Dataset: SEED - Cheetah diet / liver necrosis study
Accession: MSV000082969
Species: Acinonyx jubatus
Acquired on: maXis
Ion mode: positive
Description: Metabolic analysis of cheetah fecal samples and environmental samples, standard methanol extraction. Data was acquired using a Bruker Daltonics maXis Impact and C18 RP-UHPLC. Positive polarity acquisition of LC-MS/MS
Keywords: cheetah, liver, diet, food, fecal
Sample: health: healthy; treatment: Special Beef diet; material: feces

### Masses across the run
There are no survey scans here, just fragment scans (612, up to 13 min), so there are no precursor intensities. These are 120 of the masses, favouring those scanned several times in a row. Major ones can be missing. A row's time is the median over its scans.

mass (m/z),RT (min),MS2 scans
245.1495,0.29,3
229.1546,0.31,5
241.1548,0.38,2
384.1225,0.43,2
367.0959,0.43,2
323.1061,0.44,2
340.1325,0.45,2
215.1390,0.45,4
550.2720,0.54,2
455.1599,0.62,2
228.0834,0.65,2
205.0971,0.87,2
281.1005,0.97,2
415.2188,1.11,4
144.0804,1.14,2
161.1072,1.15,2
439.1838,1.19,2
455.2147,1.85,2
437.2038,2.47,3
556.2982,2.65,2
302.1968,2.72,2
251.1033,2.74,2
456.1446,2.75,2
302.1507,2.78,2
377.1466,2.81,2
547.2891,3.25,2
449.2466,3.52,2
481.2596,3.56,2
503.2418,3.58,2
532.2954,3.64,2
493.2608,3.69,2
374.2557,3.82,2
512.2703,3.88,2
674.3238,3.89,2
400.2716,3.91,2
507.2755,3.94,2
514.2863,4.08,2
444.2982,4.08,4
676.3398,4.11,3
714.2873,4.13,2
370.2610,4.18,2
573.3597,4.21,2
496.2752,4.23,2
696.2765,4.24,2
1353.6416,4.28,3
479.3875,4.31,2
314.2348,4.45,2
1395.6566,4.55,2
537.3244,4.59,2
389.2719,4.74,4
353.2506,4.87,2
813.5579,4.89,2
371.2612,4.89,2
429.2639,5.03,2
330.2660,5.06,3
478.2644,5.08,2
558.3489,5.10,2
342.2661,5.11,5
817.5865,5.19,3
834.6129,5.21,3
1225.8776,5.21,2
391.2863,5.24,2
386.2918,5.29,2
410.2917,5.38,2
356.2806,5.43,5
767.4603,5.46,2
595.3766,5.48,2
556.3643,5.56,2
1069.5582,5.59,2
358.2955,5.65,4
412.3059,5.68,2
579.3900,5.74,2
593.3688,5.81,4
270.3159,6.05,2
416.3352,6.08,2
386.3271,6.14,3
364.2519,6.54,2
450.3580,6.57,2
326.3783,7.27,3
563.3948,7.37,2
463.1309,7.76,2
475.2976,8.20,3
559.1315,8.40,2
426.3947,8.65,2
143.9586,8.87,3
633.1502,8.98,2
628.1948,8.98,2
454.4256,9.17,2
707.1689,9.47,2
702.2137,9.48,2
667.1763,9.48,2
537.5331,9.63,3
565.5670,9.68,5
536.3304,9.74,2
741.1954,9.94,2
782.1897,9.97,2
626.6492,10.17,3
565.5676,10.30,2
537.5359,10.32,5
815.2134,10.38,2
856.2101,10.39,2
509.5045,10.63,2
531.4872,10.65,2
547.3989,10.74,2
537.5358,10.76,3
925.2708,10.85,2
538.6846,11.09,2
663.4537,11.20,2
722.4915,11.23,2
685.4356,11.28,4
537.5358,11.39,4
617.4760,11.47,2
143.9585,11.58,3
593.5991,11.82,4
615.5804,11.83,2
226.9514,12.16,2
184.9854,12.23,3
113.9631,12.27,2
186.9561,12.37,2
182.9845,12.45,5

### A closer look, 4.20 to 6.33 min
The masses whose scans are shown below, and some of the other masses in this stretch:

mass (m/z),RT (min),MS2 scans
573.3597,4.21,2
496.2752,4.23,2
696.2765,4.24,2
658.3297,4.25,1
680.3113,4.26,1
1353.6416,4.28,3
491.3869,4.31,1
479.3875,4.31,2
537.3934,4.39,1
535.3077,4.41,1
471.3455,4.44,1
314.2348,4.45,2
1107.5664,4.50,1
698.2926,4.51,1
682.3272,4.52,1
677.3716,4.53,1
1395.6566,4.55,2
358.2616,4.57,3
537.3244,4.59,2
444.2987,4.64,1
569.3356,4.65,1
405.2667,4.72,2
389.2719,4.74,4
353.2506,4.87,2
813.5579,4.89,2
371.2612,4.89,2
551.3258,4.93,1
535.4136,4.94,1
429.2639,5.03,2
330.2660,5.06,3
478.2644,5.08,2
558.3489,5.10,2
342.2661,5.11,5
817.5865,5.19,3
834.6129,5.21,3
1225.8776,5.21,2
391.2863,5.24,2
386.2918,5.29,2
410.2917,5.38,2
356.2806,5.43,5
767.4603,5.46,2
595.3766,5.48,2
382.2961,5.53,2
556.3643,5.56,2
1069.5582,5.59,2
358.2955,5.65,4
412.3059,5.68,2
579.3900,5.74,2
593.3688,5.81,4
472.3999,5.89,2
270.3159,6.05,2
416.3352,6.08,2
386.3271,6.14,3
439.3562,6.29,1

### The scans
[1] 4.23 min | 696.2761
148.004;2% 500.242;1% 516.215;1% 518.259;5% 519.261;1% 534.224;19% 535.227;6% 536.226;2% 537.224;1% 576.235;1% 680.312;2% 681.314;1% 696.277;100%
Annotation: Mass differences fit C6H10O5 to 534.224. Candidate ion formulas, none certain: C29H46NO18+ 0.16. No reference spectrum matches.

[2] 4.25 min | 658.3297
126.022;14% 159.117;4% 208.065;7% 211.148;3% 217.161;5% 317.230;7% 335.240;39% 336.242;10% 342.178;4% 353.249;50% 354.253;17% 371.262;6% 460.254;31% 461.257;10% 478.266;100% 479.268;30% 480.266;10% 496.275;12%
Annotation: C32H52NO11S+; most likely C32H51NO11S as [M+H]+. No structure assigned. (p = 0.88). Class: Steroids and steroid derivatives.
Peak assignments: 126.022: C2H8NO3S+; 159.117: C12H15+; 208.065: C7H14NO4S+; 480.266: C22H42NO8S+
Structure candidates for C32H51NO11S [M+H]+, most likely first: CC(CCC(=O)NCCS(=O)(=O)O)C1CCC2C3C(OC4OC(CO)C(O)C(O)C4O)CC4=CC(=O)CCC4(C)C3CCC12C (in silico): 15%; none of these: 85%

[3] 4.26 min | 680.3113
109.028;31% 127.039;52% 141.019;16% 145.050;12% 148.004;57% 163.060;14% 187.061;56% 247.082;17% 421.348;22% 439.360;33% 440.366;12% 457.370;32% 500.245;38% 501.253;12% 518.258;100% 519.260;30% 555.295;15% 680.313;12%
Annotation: Elutes with scan 2, and the two masses fit one molecule, C32H51NO11S, as [M+H]+ there and [M+Na]+ here. That would make the ion C32H51NNaO11S+.
Peak assignments: 109.028: C6H5O2+; 127.039: C6H7O3+; 141.019: C6H5O4+; 145.050: C6H9O4+; 163.060: C6H11O5+; 187.061: C8H11O5+; 247.082: C10H15O7+; 500.245: C26H39NNaO5S+; 680.313: C32H51NNaO11S+ precursor

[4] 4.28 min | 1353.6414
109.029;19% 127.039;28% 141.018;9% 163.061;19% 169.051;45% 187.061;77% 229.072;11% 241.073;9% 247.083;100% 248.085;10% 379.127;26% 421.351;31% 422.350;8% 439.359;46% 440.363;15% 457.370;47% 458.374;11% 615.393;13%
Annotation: Ion formula probably C63H101O31+. (p = 0.89). Class: Organooxygen compounds.
Peak assignments: 109.029: C6H5O2+; 127.039: C6H7O3+; 141.018: C6H5O4+; 163.061: C6H11O5+; 169.051: C8H9O4+; 187.061: C8H11O5+; 229.072: C10H13O6+; 241.073: C11H13O6+; 247.083: C10H15O7+; 379.127: C15H23O11+; 439.359: C30H47O2+; 457.370: C30H49O3+

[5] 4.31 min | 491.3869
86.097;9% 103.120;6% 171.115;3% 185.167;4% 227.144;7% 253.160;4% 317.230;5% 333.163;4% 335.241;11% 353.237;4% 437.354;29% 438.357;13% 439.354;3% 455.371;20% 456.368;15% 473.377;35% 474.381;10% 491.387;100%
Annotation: Ion formula probably C29H51N2O4+. (p = 0.56).
Peak assignments: 86.097: C5H12N+; 171.115: C13H15+; 227.144: C16H19O+; 253.160: C18H21O+; 437.354: C29H45N2O+ (loss of 3 H2O); 439.354: C25H47N2O4+ (loss of C4H4); 473.377: C29H49N2O3+ (loss of H2O); 491.387: C29H51N2O4+ precursor

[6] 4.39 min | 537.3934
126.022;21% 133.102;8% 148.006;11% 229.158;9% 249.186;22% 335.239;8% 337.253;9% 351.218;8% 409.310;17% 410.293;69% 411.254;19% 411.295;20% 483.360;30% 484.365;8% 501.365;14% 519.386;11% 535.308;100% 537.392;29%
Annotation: C30H53N2O6+; most likely C30H52N2O6 as [M+H]+. No structure assigned. (p = 0.85). Class: Steroids and steroid derivatives. A better scan would help confirm this.
Peak assignments: 133.102: C10H13+; 229.158: C16H21O+; 249.186: C16H25O2+; 335.239: C17H35O6+; 351.218: C20H31O5+; 410.293: C23H40NO5+; 411.254: C21H35N2O6+; 483.360: C30H47N2O3+ (loss of 3 H2O); 501.365: C30H49N2O4+ (loss of 2 H2O); 537.392: C30H53N2O6+ precursor
Structure candidates for C30H52N2O6 [M+H]+, most likely first: Lys-CA, CC(CCC(=O)NC(CCCCN)C(=O)O)C1CCC2C3C(O)CC4CC(O)CCC4(C)C3CC(O)C12C: 24%; none of these: 76%

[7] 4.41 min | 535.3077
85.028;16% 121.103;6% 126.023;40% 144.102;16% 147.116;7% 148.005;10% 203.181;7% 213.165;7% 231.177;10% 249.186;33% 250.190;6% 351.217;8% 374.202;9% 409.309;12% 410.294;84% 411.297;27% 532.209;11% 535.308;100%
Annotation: Ion formula probably C25H47N2O8S+. (p = 0.64).
Peak assignments: 85.028: C4H5O2+; 126.023: C2H8NO3S+; 144.102: C7H14NO2+; 147.116: C11H15+; 148.005: C4H6NO3S+; 249.186: C16H25O2+; 374.202: C18H32NO5S+; 535.308: C25H47N2O8S+ precursor
Structure candidates for C25H46N2O8S [M+H]+, most likely first: C[N+](C)(C)CC(CC(=O)[O-])OC(=O)CCCCCCCC=CCCCCCC(=O)NCCS(=O)(=O)O (in silico): 22%; none of these: 78%

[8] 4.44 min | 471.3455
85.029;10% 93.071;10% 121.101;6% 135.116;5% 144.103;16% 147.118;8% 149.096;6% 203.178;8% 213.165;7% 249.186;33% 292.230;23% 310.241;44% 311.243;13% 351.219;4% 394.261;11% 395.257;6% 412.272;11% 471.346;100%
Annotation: Ion formula probably C25H47N2O6+. (p = 0.65).
Peak assignments: 85.029: C4H5O2+; 93.071: C7H9+; 121.101: C9H13+; 135.116: C10H15+; 144.103: C7H14NO2+; 147.118: C11H15+; 149.096: C10H13O+; 213.165: C16H21+; 249.186: C16H25O2+; 292.230: C18H30NO2+; 310.241: C18H32NO3+; 394.261: C22H36NO5+; 412.272: C22H38NO6+ (loss of C3H9N); 471.346: C25H47N2O6+ precursor

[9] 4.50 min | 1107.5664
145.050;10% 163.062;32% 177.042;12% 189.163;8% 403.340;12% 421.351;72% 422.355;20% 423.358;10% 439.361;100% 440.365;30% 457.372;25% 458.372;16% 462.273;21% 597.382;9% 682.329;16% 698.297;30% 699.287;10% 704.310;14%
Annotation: [M+H]+ of C53H86O24; a weak lead is Soyasaponin A2, CC1(C)CC2C3=CCC4C5(C)CCC(OC6OC(C(=O)O)C(O)C(O)C6OC6OC(CO)C(O)C(O)C6O)C(C)(CO)C5CCC4(C)C3(C)CCC2(C)C(OC2OCC(O)C(OC3OC(CO)C(O)C(O)C3O)C2O)C1O or something close to it. (p = 0.54).
Peak assignments: 145.050: C6H9O4+; 163.062: C6H11O5+; 189.163: C14H21+; 423.358: C30H47O+; 439.361: C30H47O2+; 457.372: C30H49O3+

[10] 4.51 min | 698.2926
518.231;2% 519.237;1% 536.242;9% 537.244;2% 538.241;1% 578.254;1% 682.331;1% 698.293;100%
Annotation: Mass differences fit C6H10O5 to 536.242, C6H12O6 to 518.231. No formula scored well. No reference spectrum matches.

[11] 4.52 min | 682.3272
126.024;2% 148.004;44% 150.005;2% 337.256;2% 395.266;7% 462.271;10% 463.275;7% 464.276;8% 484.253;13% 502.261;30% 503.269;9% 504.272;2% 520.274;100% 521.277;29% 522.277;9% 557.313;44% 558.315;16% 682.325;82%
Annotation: C32H53NNaO11S+; most likely C32H53NO11S as [M+Na]+. No structure assigned. (p = 0.89). Class: Steroids and steroid derivatives.
Peak assignments: 502.261: C26H41NNaO5S+; 682.325: C32H53NNaO11S+ precursor
Structure candidates for C32H53NO11S [M+Na]+, most likely first: CC(CCC(=O)NCCS(=O)(=O)O)C1CCC2C3C(=O)CC4CC(OC5OC(CO)C(O)C(O)C5O)CCC4(C)C3CCC12C (in silico): 14%; CC(CCC(=O)NCCS(=O)(=O)O)C1CCC2C3C(OC4OC(CO)C(O)C(O)C4O)CC4CC(=O)CCC4(C)C3CCC12C (in silico): 4%; none of these: 82%

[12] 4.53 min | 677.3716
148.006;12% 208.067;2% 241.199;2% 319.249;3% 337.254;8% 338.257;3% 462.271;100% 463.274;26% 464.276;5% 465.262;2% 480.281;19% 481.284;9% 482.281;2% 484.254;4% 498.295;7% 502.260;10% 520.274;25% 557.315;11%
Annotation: Comes out with scan 11, and together they fit one molecule, C32H53NO11S, as [M+Na]+ there and [M+NH4]+ here. That would make the ion C32H57N2O11S+.
Peak assignments: 148.006: C4H6NO3S+; 462.271: C22H40NO9+

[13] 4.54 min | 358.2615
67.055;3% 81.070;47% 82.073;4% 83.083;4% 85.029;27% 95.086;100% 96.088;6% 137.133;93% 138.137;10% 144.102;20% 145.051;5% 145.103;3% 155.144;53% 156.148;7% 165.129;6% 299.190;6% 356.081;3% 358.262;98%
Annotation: C19H36NO5+; most likely C19H35NO5 as [M+H]+. No structure assigned. (p = 0.78).
Peak assignments: 81.070: C6H9+; 85.029: C4H5O2+; 95.086: C7H11+; 137.133: C10H17+; 144.102: C7H14NO2+; 145.051: C6H9O4+; 155.144: C10H19O+; 165.129: C11H17O+; 358.262: C19H36NO5+ precursor

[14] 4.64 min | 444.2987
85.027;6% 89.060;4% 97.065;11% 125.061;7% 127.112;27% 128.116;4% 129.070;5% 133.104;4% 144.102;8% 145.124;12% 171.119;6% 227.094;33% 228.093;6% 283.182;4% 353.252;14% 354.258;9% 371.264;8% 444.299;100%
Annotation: Ion formula probably C23H42NO7+. (p = 0.77).
Peak assignments: 85.027: C4H5O2+; 89.060: C4H9O2+; 97.065: C6H9O+; 125.061: C7H9O2+; 127.112: C8H15O+; 129.070: C10H9+; 144.102: C7H14NO2+; 145.124: C8H17O2+; 171.119: C13H15+; 353.252: C17H37O7+ (loss of C6H5N); 444.299: C23H42NO7+ precursor

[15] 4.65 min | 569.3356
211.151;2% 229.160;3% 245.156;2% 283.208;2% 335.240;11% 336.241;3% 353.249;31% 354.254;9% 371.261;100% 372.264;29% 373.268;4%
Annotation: C30H49O10+; most likely C30H48O10 as [M+H]+. No structure assigned. (p = 0.88). Class: Steroids and steroid derivatives.
Peak assignments: 335.240: C17H35O6+; 371.261: C24H35O3+

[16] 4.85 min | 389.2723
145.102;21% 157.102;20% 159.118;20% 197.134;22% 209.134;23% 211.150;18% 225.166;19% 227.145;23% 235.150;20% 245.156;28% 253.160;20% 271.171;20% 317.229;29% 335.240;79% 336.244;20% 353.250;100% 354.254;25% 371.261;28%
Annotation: Ion formula probably C24H37O4+. A better scan would help confirm this. (p = 0.85).
Peak assignments: 145.102: C11H13+; 157.102: C12H13+; 159.118: C12H15+; 197.134: C15H17+; 209.134: C16H17+; 211.150: C16H19+; 225.166: C17H21+; 227.145: C16H19O+; 245.156: C16H21O2+; 271.171: C18H23O2+; 317.229: C24H29+; 335.240: C24H31O+ (loss of 3 H2O); 353.250: C24H33O2+ (loss of 2 H2O); 371.261: C24H35O3+ (loss of H2O)

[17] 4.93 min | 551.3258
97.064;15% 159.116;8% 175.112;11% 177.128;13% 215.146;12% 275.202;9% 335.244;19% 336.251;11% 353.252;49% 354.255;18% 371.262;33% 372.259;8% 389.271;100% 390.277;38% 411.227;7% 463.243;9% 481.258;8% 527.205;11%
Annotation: Mass differences fit C6H10O5 to 389.271, C6H12O6 to 371.262. No formula scored well. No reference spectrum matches.

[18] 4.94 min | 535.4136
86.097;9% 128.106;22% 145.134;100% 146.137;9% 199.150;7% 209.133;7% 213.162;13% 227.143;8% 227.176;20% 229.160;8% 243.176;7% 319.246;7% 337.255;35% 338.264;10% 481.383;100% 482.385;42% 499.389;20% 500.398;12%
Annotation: C31H55N2O5+; most likely C31H54N2O5 as [M+H]+. No structure assigned. (p = 0.81). Class: Steroids and steroid derivatives.
Peak assignments: 86.097: C5H12N+; 128.106: C7H14NO+; 145.134: C7H17N2O+; 199.150: C15H19+; 209.133: C16H17+; 227.143: C16H19O+; 227.176: C12H23N2O2+; 229.160: C16H21O+; 243.176: C17H23O+; 319.246: C17H35O5+; 481.383: C31H49N2O2+ (loss of 3 H2O); 499.389: C31H51N2O3+ (loss of 2 H2O)
Structure candidates for C31H54N2O5 [M+H]+, most likely first: N-acetyl-cadaverine-CA, CC(=O)NCCCCCNC(=O)CCC(C)C1CCC2C3C(O)CC4CC(O)CCC4(C)C3CC(O)C12C (in silico): 10%; none of these: 90%

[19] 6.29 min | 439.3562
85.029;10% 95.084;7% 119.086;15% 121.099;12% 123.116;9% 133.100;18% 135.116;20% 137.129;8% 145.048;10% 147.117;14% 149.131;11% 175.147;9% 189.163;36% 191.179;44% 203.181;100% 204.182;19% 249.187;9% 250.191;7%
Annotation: Composition C30H47O2+; not identified further. (p = 0.98). Class: Prenol lipids. A better scan would help confirm this.
Peak assignments: 85.029: C4H5O2+; 95.084: C7H11+; 119.086: C9H11+; 121.099: C9H13+; 123.116: C9H15+; 133.100: C10H13+; 135.116: C10H15+; 147.117: C11H15+; 149.131: C11H17+; 175.147: C13H19+; 189.163: C14H21+; 191.179: C14H23+; 203.181: C15H23+; 249.187: C16H25O2+

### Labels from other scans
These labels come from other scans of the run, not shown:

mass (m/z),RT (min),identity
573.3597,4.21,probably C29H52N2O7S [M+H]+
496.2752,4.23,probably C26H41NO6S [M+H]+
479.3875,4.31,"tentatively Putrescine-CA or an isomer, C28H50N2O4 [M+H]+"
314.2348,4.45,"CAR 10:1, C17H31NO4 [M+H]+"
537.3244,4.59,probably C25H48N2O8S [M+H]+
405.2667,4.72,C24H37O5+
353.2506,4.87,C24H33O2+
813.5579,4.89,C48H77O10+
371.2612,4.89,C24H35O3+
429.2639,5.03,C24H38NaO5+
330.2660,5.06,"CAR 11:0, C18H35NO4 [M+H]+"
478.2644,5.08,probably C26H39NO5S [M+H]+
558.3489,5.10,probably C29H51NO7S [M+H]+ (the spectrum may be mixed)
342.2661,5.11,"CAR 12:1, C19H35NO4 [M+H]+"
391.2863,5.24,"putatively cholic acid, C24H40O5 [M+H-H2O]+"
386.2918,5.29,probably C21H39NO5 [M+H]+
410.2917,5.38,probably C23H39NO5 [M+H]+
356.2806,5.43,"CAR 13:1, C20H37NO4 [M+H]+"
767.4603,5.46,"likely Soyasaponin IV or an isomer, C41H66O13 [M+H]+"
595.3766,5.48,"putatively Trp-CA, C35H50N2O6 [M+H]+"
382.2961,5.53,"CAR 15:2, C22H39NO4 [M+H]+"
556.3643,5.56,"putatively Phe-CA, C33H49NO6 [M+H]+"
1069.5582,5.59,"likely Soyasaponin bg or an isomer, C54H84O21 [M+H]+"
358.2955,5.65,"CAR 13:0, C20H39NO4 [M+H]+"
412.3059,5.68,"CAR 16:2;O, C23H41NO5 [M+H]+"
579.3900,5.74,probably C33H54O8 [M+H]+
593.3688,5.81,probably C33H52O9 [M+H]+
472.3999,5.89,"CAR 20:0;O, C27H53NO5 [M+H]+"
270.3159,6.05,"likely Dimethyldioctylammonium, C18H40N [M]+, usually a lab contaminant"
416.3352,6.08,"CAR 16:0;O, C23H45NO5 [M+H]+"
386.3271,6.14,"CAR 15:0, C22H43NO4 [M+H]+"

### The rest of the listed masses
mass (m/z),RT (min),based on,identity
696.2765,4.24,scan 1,unknown
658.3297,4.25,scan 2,probably C32H51NO11S [M+H]+
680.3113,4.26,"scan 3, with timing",probably [M+Na]+ of the molecule that gives 658.3297 (C32H51NO11S)
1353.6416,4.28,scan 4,tentatively C63H101O31+
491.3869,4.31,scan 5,tentatively C29H51N2O4+
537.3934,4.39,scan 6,probably C30H52N2O6 [M+H]+
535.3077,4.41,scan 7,tentatively C25H47N2O8S+
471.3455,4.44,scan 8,tentatively C25H47N2O6+
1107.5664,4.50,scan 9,"tentatively Soyasaponin A2 or an isomer, C53H86O24 [M+H]+"
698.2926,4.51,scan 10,unknown
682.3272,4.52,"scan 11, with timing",probably [M+Na]+ of the molecule that gives 677.3716 (C32H53NO11S)
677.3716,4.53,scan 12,probably C32H53NO11S [M+NH4]+
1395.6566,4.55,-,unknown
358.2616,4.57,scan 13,probably C19H35NO5 [M+H]+
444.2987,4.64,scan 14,tentatively C23H42NO7+
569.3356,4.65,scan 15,probably C30H48O10 [M+H]+
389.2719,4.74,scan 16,tentatively C24H37O4+
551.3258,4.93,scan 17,unknown
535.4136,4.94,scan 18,probably C31H54N2O5 [M+H]+
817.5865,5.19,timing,probably [2M+H]+ of the molecule that gives 391.2863 (putatively cholic acid)
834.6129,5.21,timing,probably [2M+NH4]+ of the molecule that gives 391.2863 (putatively cholic acid)
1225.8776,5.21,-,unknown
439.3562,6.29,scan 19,probably C30H47O2+

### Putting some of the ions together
- At 4.25 min, 2 masses probably come from one molecule, C32H51NO11S: 658.3297 [M+H]+ and 680.3113 [M+Na]+.
- At 4.53 min, 2 masses probably come from one molecule, C32H53NO11S: 677.3716 [M+NH4]+ and 682.3272 [M+Na]+.
- At 5.24 min, 3 masses probably come from one molecule, putatively cholic acid (C24H40O5): 391.2863 [M+H-H2O]+, 817.5865 [2M+H]+ and 834.6129 [2M+NH4]+.